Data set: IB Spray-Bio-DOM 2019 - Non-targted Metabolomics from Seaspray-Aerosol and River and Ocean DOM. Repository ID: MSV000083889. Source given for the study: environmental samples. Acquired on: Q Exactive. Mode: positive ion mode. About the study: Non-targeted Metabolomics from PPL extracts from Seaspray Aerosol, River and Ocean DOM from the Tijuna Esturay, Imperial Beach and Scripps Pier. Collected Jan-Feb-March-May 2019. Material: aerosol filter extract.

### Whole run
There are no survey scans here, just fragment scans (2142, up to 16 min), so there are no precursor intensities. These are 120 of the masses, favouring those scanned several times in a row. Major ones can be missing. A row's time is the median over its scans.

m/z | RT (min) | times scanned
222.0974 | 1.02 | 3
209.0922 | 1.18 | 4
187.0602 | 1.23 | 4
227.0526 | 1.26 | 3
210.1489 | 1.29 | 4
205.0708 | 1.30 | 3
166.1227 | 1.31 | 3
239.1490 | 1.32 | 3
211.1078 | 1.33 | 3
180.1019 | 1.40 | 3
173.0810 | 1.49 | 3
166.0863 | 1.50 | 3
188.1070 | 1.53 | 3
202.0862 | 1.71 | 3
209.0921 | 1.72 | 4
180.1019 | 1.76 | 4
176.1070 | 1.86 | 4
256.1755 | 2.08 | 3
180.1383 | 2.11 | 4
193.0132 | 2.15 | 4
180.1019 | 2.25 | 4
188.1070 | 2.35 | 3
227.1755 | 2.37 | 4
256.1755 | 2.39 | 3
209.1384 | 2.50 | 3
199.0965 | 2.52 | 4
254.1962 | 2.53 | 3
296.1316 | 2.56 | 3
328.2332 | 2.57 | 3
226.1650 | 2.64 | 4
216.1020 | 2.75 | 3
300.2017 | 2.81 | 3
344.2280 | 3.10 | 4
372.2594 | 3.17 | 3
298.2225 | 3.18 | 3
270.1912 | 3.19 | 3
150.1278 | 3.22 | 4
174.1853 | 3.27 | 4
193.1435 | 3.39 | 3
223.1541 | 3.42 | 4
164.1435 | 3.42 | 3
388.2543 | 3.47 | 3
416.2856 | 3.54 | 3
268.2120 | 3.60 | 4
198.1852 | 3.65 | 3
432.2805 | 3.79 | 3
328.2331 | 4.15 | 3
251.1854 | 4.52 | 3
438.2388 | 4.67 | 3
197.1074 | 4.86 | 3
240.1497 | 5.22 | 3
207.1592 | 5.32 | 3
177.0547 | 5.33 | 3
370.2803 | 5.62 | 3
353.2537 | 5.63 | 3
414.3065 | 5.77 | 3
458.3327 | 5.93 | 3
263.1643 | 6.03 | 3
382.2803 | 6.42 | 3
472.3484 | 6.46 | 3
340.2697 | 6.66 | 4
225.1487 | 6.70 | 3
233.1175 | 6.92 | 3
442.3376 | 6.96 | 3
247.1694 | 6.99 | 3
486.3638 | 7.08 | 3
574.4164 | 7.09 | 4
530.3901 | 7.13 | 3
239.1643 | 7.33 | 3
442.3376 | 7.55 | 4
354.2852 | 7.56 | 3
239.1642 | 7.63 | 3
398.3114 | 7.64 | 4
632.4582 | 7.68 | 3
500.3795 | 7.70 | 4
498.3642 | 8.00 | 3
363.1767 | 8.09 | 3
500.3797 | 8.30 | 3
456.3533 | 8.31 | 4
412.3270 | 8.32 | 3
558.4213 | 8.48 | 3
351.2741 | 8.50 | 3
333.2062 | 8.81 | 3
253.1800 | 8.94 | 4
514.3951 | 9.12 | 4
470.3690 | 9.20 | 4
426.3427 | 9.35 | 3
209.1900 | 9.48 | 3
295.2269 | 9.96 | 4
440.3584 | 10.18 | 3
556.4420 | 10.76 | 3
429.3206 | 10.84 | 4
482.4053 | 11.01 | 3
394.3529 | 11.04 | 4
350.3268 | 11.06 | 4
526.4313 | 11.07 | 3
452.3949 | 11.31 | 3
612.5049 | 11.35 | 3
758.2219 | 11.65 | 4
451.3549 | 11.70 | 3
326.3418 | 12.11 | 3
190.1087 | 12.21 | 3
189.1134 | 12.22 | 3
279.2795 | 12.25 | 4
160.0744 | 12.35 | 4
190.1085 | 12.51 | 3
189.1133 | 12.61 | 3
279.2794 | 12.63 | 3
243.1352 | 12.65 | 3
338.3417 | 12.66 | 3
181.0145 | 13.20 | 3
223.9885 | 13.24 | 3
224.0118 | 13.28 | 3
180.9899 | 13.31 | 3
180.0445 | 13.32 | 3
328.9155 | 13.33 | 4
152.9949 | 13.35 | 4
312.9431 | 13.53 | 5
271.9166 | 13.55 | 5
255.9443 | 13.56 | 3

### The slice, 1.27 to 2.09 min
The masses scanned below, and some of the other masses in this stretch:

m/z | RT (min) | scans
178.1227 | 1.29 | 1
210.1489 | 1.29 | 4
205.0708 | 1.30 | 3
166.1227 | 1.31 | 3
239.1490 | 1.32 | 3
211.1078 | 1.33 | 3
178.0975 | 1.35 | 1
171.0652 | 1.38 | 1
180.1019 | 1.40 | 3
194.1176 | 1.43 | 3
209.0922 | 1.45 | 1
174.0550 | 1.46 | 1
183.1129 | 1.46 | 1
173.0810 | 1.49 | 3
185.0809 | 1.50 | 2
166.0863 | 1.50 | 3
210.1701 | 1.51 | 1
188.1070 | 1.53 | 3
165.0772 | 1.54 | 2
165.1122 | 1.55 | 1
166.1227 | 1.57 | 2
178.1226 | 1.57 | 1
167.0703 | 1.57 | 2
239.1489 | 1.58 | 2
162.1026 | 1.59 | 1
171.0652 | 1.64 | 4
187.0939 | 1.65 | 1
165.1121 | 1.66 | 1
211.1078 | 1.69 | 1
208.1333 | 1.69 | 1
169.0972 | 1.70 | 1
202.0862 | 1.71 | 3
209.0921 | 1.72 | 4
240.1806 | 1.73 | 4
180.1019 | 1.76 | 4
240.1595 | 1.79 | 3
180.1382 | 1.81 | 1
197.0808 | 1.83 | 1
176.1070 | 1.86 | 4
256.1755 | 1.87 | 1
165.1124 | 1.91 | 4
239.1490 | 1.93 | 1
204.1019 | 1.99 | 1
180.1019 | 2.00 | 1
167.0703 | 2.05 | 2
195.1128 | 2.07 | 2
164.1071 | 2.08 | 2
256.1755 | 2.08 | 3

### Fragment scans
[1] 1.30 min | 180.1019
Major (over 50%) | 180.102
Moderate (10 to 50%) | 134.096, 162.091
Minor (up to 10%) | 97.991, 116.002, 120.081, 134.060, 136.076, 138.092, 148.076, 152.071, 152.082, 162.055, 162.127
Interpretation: Ion C10H14NO2+, likely [M+H]+ of C10H13NO2; structure open. Estimated probability 0.91.
Candidates for C10H13NO2 [M+H]+, with the chance of each: 0.20 fusaric acid, CCCCc1ccc(C(=O)O)nc1; 0.04 3-(5-ethyl-2-pyridinyl)propanoic acid, CCc1ccc(CCC(=O)O)nc1; 0.76 other
Annotated peaks: 120.081 C8H10N+ (C2H4O2 lost); 134.060 C8H8NO+ (C2H6O lost); 134.096 C9H12N+ (CH2O2 lost); 136.076 C8H10NO+ (C2H4O lost); 138.092 C8H12NO+ (C2H2O lost); 148.076 C9H10NO+ (CH4O lost); 152.071 C8H10NO2+ (C2H4 lost); 162.091 C10H12NO+ (H2O lost); 180.102 C10H14NO2+ precursor

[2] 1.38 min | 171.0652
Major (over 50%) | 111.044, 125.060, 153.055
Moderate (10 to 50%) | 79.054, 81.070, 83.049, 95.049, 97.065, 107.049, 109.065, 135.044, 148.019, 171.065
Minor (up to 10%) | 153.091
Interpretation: The ion is C8H11O4+. Estimated probability 1.00.
Annotated peaks: 79.054 C6H7+ (C2H4O4 lost); 81.070 C6H9+ (C2H2O4 lost); 83.049 C5H7O+ (C3H4O3 lost); 95.049 C6H7O+ (C2H4O3 lost); 97.065 C6H9O+ (C2H2O3 lost); 107.049 C7H7O+ (CH2O2 + H2O lost); 109.065 C7H9O+ (CH2O3 lost); 111.044 C6H7O2+ (C2H4O2 lost); 125.060 C7H9O2+ (CH2O2 lost); 135.044 C8H7O2+ (2 H2O lost); 153.055 C8H9O3+ (H2O lost); 171.065 C8H11O4+ precursor

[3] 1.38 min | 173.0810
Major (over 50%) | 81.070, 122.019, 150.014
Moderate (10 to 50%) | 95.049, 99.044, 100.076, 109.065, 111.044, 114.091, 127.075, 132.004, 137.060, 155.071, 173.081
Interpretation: The ion is C8H13O4+. Estimated probability 1.00.
Annotated peaks: 81.070 C6H9+ (C2H4O4 lost); 95.049 C6H7O+ (C2H6O3 lost); 99.044 C5H7O2+ (C3H6O2 lost); 109.065 C7H9O+ (CH2O2 + H2O lost); 111.044 C6H7O2+ (C2H6O2 lost); 127.075 C7H11O2+ (CH2O2 lost); 137.060 C8H9O2+ (2 H2O lost); 155.071 C8H11O3+ (H2O lost); 173.081 C8H13O4+ precursor

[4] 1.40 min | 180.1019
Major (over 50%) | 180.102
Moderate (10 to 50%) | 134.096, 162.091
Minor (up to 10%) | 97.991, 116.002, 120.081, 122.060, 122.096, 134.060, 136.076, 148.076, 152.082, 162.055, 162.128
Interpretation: Ion C10H14NO2+, likely [M+H]+ of C10H13NO2; structure open. Estimated probability 0.81.
Annotated peaks: 120.081 C8H10N+ (C2H4O2 lost); 122.060 C7H8NO+ (C3H6O lost); 122.096 C8H12N+ (C2H2O2 lost); 134.060 C8H8NO+ (C2H6O lost); 134.096 C9H12N+ (CH2O2 lost); 136.076 C8H10NO+ (C2H4O lost); 148.076 C9H10NO+ (CH4O lost); 162.091 C10H12NO+ (H2O lost); 180.102 C10H14NO2+ precursor

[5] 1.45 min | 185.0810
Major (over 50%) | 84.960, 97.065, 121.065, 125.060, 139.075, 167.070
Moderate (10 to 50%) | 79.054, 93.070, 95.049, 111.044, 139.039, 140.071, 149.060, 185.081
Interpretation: Ion C9H13O4+, likely [M+H]+ of C9H12O4; structure open. Estimated probability 0.79.
Annotated peaks: 79.054 C6H7+; 93.070 C7H9+ (C2H4O4 lost); 95.049 C6H7O+ (C3H6O3 lost); 97.065 C6H9O+ (C3H4O3 lost); 111.044 C6H7O2+ (C3H6O2 lost); 121.065 C8H9O+ (CH2O2 + H2O lost); 125.060 C7H9O2+ (C2H4O2 lost); 139.039 C7H7O3+ (C2H6O lost); 139.075 C8H11O2+ (CH2O2 lost); 149.060 C9H9O2+ (2 H2O lost); 167.070 C9H11O3+ (H2O lost); 185.081 C9H13O4+ precursor

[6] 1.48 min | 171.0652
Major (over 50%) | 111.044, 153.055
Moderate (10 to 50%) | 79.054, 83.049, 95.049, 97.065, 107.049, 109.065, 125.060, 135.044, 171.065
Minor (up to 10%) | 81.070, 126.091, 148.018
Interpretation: The ion is C8H11O4+. Estimated probability 1.00.
Annotated peaks: 79.054 C6H7+ (C2H4O4 lost); 81.070 C6H9+ (C2H2O4 lost); 83.049 C5H7O+ (C3H4O3 lost); 95.049 C6H7O+ (C2H4O3 lost); 97.065 C6H9O+ (C2H2O3 lost); 107.049 C7H7O+ (CH2O2 + H2O lost); 109.065 C7H9O+ (CH2O3 lost); 111.044 C6H7O2+ (C2H4O2 lost); 125.060 C7H9O2+ (CH2O2 lost); 135.044 C8H7O2+ (2 H2O lost); 153.055 C8H9O3+ (H2O lost); 171.065 C8H11O4+ precursor

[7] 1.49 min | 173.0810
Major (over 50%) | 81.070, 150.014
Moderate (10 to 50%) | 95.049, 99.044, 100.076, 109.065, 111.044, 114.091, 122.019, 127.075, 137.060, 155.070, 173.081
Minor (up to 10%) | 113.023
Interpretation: The ion is C8H13O4+. Estimated probability 1.00.
Annotated peaks: 81.070 C6H9+ (C2H4O4 lost); 95.049 C6H7O+ (C2H6O3 lost); 99.044 C5H7O2+ (C3H6O2 lost); 109.065 C7H9O+ (CH2O2 + H2O lost); 111.044 C6H7O2+ (C2H6O2 lost); 113.023 C5H5O3+ (C3H8O lost); 127.075 C7H11O2+ (CH2O2 lost); 137.060 C8H9O2+ (2 H2O lost); 155.070 C8H11O3+ (H2O lost); 173.081 C8H13O4+ precursor

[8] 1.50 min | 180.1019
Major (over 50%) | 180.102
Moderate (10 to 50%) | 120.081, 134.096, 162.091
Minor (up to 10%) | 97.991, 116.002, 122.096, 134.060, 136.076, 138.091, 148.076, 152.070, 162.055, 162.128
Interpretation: Ion C10H14NO2+, likely [M+H]+ of C10H13NO2; structure open. Estimated probability 0.83.
Annotated peaks: 120.081 C8H10N+ (C2H4O2 lost); 122.096 C8H12N+ (C2H2O2 lost); 134.060 C8H8NO+ (C2H6O lost); 134.096 C9H12N+ (CH2O2 lost); 136.076 C8H10NO+ (C2H4O lost); 138.091 C8H12NO+ (C2H2O lost); 148.076 C9H10NO+ (CH4O lost); 152.070 C8H10NO2+ (C2H4 lost); 162.091 C10H12NO+ (H2O lost); 180.102 C10H14NO2+ precursor

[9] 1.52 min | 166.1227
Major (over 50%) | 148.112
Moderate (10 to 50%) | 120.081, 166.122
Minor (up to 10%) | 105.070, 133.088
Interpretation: The ion is C10H16NO+. Estimated probability 1.00.
Annotated peaks: 120.081 C8H10N+ (C2H6O lost); 148.112 C10H14N+ (H2O lost); 166.122 C10H16NO+ precursor

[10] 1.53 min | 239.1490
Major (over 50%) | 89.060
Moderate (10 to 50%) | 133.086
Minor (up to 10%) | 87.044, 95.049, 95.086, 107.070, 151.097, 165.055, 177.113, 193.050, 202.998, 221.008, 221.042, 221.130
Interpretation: The ion is C10H23O6+. Estimated probability 1.00. Likely class: Organooxygen compounds. Possibly formed in the source.
Annotated peaks: 89.060 C4H9O2+; 133.086 C6H13O3+; 177.113 C8H17O4+ (C2H6O2 lost)

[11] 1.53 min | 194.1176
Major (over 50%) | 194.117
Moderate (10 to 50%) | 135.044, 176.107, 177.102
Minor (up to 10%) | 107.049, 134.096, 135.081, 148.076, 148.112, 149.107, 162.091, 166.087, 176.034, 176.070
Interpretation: The ion is C11H16NO2+. Estimated probability 0.99.
Annotated peaks: 107.049 C7H7O+ (C4H9NO lost); 134.096 C9H12N+ (C2H4O2 lost); 135.044 C8H7O2+ (C3H9N lost); 135.081 C9H11O+ (C2H5NO lost); 148.076 C9H10NO+ (C2H6O lost); 148.112 C10H14N+ (CH2O2 lost); 162.091 C10H12NO+ (CH4O lost); 166.087 C9H12NO2+ (C2H4 lost); 176.107 C11H14NO+ (H2O lost); 194.117 C11H16NO2+ precursor

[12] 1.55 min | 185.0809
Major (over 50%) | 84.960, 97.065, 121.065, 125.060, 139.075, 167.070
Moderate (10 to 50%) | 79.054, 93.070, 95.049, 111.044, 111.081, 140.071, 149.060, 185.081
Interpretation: Ion C9H13O4+, likely [M+H]+ of C9H12O4; structure open. Estimated probability 0.79.
Annotated peaks: 79.054 C6H7+; 93.070 C7H9+ (C2H4O4 lost); 95.049 C6H7O+ (C3H6O3 lost); 97.065 C6H9O+ (C3H4O3 lost); 111.044 C6H7O2+ (C3H6O2 lost); 111.081 C7H11O+ (C2H2O3 lost); 121.065 C8H9O+ (CH2O2 + H2O lost); 125.060 C7H9O2+ (C2H4O2 lost); 139.075 C8H11O2+ (CH2O2 lost); 149.060 C9H9O2+ (2 H2O lost); 167.070 C9H11O3+ (H2O lost); 185.081 C9H13O4+ precursor

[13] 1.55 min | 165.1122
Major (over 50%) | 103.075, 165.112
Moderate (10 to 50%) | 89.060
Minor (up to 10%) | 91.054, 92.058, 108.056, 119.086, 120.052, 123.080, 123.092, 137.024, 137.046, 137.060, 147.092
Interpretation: Ion C7H17O4+, likely [M+H]+ of C7H16O4; structure open. Estimated probability 0.98.
Candidates for C7H16O4 [M+H]+, with the chance of each: 0.25 Triethylene glycol monomethyl ether, COCCOCCOCCO; 0.75 other
Annotated peaks: 89.060 C4H9O2+ (C3H8O2 lost); 103.075 C5H11O2+ (C2H6O2 lost); 165.112 C7H17O4+ precursor

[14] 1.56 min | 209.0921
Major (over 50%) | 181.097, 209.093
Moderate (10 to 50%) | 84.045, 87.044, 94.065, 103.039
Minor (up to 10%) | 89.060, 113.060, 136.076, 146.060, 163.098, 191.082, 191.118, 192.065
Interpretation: The ion is C10H13N2O3+. Estimated probability 0.96.
Annotated peaks: 84.045 C4H6NO+; 87.044 C4H7O2+; 89.060 C4H9O2+; 94.065 C6H8N+; 103.039 C4H7O3+; 113.060 C6H9O2+ (C4H4N2O lost); 136.076 C8H10NO+ (C2H3NO2 lost); 146.060 C9H8NO+ (CH5NO2 lost); 181.097 C9H13N2O2+ (CO lost); 191.082 C10H11N2O2+ (H2O lost); 192.065 C10H10NO3+ (NH3 lost); 209.093 C10H13N2O3+ precursor

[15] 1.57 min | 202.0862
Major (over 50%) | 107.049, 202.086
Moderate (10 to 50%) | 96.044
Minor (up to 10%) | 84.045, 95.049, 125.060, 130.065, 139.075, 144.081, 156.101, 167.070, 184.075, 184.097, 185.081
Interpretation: The ion is C12H12NO2+. Estimated probability 0.98.
Annotated peaks: 84.045 C4H6NO+; 95.049 C6H7O+; 96.044 C5H6NO+; 107.049 C7H7O+ (C5H5NO lost); 125.060 C7H9O2+ (C5H3N lost); 130.065 C9H8N+ (C3H4O2 lost); 144.081 C10H10N+ (C2H2O2 lost); 184.075 C12H10NO+ (H2O lost); 202.086 C12H12NO2+ precursor

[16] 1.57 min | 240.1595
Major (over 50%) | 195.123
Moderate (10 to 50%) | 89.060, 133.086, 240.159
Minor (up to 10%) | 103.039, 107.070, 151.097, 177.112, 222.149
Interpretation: Ion formula probably C13H22NO3+. Another ion of the same compound would help confirm this.

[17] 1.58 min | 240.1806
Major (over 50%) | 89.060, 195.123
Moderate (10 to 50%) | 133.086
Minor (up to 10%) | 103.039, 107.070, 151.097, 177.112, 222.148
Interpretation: Likely 3,6,9,12-Tetraoxatetradecan-1-ol, CCOCCOCCOCCOCCO (C10H22O5, [M+NH4]+). Estimated probability 0.73. Likely class: Organooxygen compounds.
Candidates for C10H22O5 [M+NH4]+, with the chance of each: 0.73 3,6,9,12-Tetraoxatetradecan-1-ol, CCOCCOCCOCCOCCO; 0.27 other
Annotated peaks: 89.060 C4H9O2+; 103.039 C4H7O3+; 107.070 C4H11O3+; 151.097 C6H15O4+ (C4H11NO lost); 177.112 C8H17O4+; 195.123 C8H19O5+ (C2H7N lost)

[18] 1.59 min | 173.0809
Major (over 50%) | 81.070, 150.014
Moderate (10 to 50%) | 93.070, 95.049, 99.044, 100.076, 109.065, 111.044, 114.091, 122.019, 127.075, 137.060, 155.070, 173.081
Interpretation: The ion is C8H13O4+. Estimated probability 1.00.
Annotated peaks: 81.070 C6H9+ (C2H4O4 lost); 93.070 C7H9+ (CH4O4 lost); 95.049 C6H7O+ (C2H6O3 lost); 99.044 C5H7O2+ (C3H6O2 lost); 109.065 C7H9O+ (CH2O2 + H2O lost); 111.044 C6H7O2+ (C2H6O2 lost); 127.075 C7H11O2+ (CH2O2 lost); 137.060 C8H9O2+ (2 H2O lost); 155.070 C8H11O3+ (H2O lost); 173.081 C8H13O4+ precursor

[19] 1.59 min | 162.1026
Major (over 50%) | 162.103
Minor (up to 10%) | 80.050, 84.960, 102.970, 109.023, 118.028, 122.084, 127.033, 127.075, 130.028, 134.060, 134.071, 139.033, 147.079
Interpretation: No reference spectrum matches. Formula: undetermined. Neutral losses: C2H4 to 134.071. Fragments with one fitting formula: 134.071 C7H8N3+, 80.050 C5H6N+.

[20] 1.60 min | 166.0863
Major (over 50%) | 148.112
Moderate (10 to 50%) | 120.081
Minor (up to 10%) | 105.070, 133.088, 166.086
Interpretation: The ion is C9H12NO2+. Some main peaks are unassigned, so the spectrum may be mixed.

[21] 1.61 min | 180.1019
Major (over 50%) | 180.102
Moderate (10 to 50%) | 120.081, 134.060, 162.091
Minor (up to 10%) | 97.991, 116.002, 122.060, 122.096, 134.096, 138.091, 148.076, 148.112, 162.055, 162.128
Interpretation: Ion C10H14NO2+, likely [M+H]+ of C10H13NO2; structure open. Estimated probability 0.85.
Annotated peaks: 120.081 C8H10N+ (C2H4O2 lost); 122.060 C7H8NO+ (C3H6O lost); 122.096 C8H12N+ (C2H2O2 lost); 134.060 C8H8NO+ (C2H6O lost); 134.096 C9H12N+ (CH2O2 lost); 138.091 C8H12NO+ (C2H2O lost); 148.076 C9H10NO+ (CH4O lost); 162.091 C10H12NO+ (H2O lost); 180.102 C10H14NO2+ precursor

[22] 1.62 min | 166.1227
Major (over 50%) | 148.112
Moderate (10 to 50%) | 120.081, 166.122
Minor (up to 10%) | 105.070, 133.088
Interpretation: The ion is C10H16NO+. Estimated probability 1.00.
Annotated peaks: 120.081 C8H10N+ (C2H6O lost); 148.112 C10H14N+ (H2O lost); 166.122 C10H16NO+ precursor

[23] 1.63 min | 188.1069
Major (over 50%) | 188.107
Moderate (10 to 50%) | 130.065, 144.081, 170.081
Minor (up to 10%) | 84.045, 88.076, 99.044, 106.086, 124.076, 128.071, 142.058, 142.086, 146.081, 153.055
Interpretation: Ion formula probably C12H14NO+. Estimated probability 0.61.
Annotated peaks: 84.045 C4H6NO+; 88.076 C4H10NO+; 124.076 C7H10NO+ (C5H4 lost); 130.065 C9H8N+ (C3H6O lost); 144.081 C10H10N+ (C2H4O lost); 188.107 C12H14NO+ precursor

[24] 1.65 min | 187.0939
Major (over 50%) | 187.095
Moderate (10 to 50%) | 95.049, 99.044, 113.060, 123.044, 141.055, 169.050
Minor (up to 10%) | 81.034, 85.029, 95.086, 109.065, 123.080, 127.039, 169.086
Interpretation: The ion is C7H16NaO4+. Another ion of the same compound would help confirm this.

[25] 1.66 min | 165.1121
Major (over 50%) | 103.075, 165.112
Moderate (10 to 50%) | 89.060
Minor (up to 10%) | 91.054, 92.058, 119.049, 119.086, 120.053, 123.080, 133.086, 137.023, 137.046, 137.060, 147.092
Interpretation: Ion C7H17O4+, likely [M+H]+ of C7H16O4; structure open. Estimated probability 0.97.
Candidates for C7H16O4 [M+H]+, with the chance of each: 0.10 Triethylene glycol monomethyl ether, COCCOCCOCCO; 0.90 other
Annotated peaks: 89.060 C4H9O2+ (C3H8O2 lost); 103.075 C5H11O2+ (C2H6O2 lost); 133.086 C6H13O3+ (CH4O lost); 165.112 C7H17O4+ precursor

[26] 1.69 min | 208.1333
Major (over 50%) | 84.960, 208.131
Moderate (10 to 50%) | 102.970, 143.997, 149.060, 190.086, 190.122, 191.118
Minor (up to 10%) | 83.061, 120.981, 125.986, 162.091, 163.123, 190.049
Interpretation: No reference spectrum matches. Formula: undetermined. Neutral losses: H2O to 190.122, C2H6O to 162.091, C3H9N to 149.060. Fragments with one fitting formula: 163.123 C10H15N2+.

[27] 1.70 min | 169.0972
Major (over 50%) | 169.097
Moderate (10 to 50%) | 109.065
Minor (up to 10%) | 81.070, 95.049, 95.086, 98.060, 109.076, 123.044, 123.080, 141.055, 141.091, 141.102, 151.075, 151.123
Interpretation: The ion is C8H13N2O2+. Estimated probability 0.99.
Annotated peaks: 81.070 C6H9+ (C2H4N2O2 lost); 95.049 C6H7O+ (C2H6N2O lost); 95.086 C7H11+ (CH2N2O2 lost); 98.060 C5H8NO+ (C3H5NO lost); 109.065 C7H9O+ (CH4N2O lost); 109.076 C6H9N2+ (C2H4O2 lost); 123.044 C7H7O2+ (CH6N2 lost); 141.102 C7H13N2O+ (CO lost); 169.097 C8H13N2O2+ precursor

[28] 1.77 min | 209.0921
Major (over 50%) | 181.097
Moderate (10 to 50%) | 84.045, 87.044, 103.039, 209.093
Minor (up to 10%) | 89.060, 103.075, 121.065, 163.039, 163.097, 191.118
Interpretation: The ion is C10H13N2O3+. Estimated probability 0.99. Likely class: Carboxylic acids and derivatives.
Annotated peaks: 84.045 C4H6NO+; 87.044 C4H7O2+; 89.060 C4H9O2+; 103.039 C4H7O3+; 181.097 C9H13N2O2+ (CO lost); 209.093 C10H13N2O3+ precursor

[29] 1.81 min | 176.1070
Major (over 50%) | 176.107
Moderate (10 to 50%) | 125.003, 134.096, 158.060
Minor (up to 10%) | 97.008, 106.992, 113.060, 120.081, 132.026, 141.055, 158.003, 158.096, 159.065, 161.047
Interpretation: The ion is C11H14NO+.

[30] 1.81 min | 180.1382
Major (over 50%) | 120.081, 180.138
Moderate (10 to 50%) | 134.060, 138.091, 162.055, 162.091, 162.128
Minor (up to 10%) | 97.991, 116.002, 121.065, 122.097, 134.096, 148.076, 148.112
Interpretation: The ion is C11H18NO+. Estimated probability 0.99.
Annotated peaks: 120.081 C8H10N+ (C3H8O lost); 121.065 C8H9O+ (C3H9N lost); 122.097 C8H12N+ (C3H6O lost); 134.096 C9H12N+ (C2H6O lost); 138.091 C8H12NO+ (C3H6 lost); 148.112 C10H14N+ (CH4O lost); 162.128 C11H16N+ (H2O lost); 180.138 C11H18NO+ precursor

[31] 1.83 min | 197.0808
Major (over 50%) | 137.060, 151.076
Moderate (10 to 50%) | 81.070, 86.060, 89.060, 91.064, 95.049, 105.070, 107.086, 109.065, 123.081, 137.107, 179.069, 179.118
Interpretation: The ion is C10H13O4+. Estimated probability 1.00.
Annotated peaks: 81.070 C6H9+; 89.060 C4H9O2+; 95.049 C6H7O+; 105.070 C8H9+ (C2H4O4 lost); 107.086 C8H11+ (C2H2O4 lost); 109.065 C7H9O+ (C3H4O3 lost); 123.081 C8H11O+ (C2H2O3 lost); 137.060 C8H9O2+ (C2H4O2 lost); 151.076 C9H11O2+ (CH2O2 lost)

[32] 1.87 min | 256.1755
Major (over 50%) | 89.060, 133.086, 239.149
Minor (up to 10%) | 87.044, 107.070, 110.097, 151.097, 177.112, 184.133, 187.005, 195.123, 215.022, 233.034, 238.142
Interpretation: pentaethylene glycol, OCCOCCOCCOCCOCCO; C10H22O6, [M+NH4]+. No standard was run. Estimated probability 0.91. Likely class: Organooxygen compounds.
Candidates for C10H22O6 [M+NH4]+, with the chance of each: 0.91 pentaethylene glycol, OCCOCCOCCOCCOCCO; 0.09 other
Annotated peaks: 89.060 C4H9O2+; 133.086 C6H13O3+; 151.097 C6H15O4+; 177.112 C8H17O4+; 195.123 C8H19O5+ (C2H7NO lost); 239.149 C10H23O6+ (NH3 lost)

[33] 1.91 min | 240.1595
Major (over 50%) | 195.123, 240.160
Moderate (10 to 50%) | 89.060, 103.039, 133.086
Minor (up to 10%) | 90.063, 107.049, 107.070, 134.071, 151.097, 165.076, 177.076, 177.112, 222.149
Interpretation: Ion C13H22NO3+, likely [M+H]+ of C13H21NO3; structure open. A better scan would help confirm this. Estimated probability 0.73.
Annotated peaks: 103.039 C4H7O3+; 107.049 C7H7O+; 107.070 C4H11O3+; 222.149 C13H20NO2+ (H2O lost); 240.160 C13H22NO3+ precursor

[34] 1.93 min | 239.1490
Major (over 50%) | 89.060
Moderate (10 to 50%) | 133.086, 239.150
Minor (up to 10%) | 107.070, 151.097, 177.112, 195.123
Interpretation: Comes out with scan 32, and the two masses fit one molecule, C10H22O6, as [M+NH4]+ there and [M+H]+ here. That would make the ion C10H23O6+.
Annotated peaks: 89.060 C4H9O2+; 133.086 C6H13O3+; 177.112 C8H17O4+ (C2H6O2 lost); 239.150 C10H23O6+ precursor

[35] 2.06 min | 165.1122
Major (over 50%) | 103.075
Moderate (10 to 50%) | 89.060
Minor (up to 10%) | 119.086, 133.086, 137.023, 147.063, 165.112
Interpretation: The ion is C7H17O4+. Estimated probability 1.00.
Annotated peaks: 89.060 C4H9O2+ (C3H8O2 lost); 103.075 C5H11O2+ (C2H6O2 lost); 133.086 C6H13O3+ (CH4O lost); 165.112 C7H17O4+ precursor

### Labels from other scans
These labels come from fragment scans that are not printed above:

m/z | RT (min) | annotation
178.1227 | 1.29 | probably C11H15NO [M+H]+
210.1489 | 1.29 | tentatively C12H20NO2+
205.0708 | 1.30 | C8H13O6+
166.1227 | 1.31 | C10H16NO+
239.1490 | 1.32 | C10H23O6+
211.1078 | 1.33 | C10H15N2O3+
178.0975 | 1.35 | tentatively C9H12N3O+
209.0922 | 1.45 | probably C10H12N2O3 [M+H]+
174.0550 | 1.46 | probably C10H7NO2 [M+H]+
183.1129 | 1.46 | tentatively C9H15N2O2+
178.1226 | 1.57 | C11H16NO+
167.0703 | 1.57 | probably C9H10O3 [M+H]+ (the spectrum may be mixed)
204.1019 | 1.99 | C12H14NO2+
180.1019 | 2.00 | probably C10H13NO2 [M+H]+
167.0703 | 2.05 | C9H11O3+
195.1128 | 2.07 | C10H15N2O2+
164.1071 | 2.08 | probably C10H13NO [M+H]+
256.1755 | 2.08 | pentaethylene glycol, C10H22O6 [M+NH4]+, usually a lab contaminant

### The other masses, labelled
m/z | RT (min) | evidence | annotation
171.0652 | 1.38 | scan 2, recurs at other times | C8H11O4+ (perhaps background, or a peak's tail)
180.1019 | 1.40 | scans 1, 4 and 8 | probably C10H13NO2 [M+H]+
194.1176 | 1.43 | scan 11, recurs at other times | C11H16NO2+ (perhaps background, or a peak's tail)
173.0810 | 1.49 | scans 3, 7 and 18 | C8H13O4+
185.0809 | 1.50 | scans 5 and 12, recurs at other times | probably C9H12O4 [M+H]+ (perhaps background, or a peak's tail)
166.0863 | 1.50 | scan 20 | probably C9H12NO2+ (the spectrum may be mixed)
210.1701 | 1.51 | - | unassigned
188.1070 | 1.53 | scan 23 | tentatively C12H14NO+
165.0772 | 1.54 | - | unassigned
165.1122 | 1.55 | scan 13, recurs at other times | probably C7H16O4 [M+H]+ (perhaps background, or a peak's tail)
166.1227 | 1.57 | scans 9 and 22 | C10H16NO+
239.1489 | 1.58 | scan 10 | C10H23O6+
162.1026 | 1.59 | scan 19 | unassigned
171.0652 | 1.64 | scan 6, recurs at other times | C8H11O4+ (perhaps background, or a peak's tail)
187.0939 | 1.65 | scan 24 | probably C7H16NaO4+
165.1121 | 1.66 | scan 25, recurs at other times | probably C7H16O4 [M+H]+ (perhaps background, or a peak's tail)
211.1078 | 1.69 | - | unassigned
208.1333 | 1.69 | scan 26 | unassigned
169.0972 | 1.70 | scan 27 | C8H13N2O2+
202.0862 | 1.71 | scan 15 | C12H12NO2+
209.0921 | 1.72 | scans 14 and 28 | C10H13N2O3+
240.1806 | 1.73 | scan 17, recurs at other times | likely 3,6,9,12-Tetraoxatetradecan-1-ol, C10H22O5 [M+NH4]+, usually a lab contaminant (perhaps background, or a peak's tail)
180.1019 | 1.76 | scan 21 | probably C10H13NO2 [M+H]+
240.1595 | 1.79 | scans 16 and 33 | probably C13H21NO3 [M+H]+
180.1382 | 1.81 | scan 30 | C11H18NO+
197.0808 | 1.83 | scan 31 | C10H13O4+
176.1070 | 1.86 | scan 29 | probably C11H14NO+
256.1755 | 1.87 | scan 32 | pentaethylene glycol, C10H22O6 [M+NH4]+, usually a lab contaminant
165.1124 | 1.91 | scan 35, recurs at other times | C7H17O4+ (perhaps background, or a peak's tail)
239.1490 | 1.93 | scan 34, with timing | probably [M+H]+ of the molecule that gives 256.1755 (pentaethylene glycol), usually a lab contaminant

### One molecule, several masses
- At 1.87 min, 2 masses probably come from one molecule, pentaethylene glycol (C10H22O6), usually a lab contaminant: 256.1755 [M+NH4]+ and 239.1490 [M+H]+.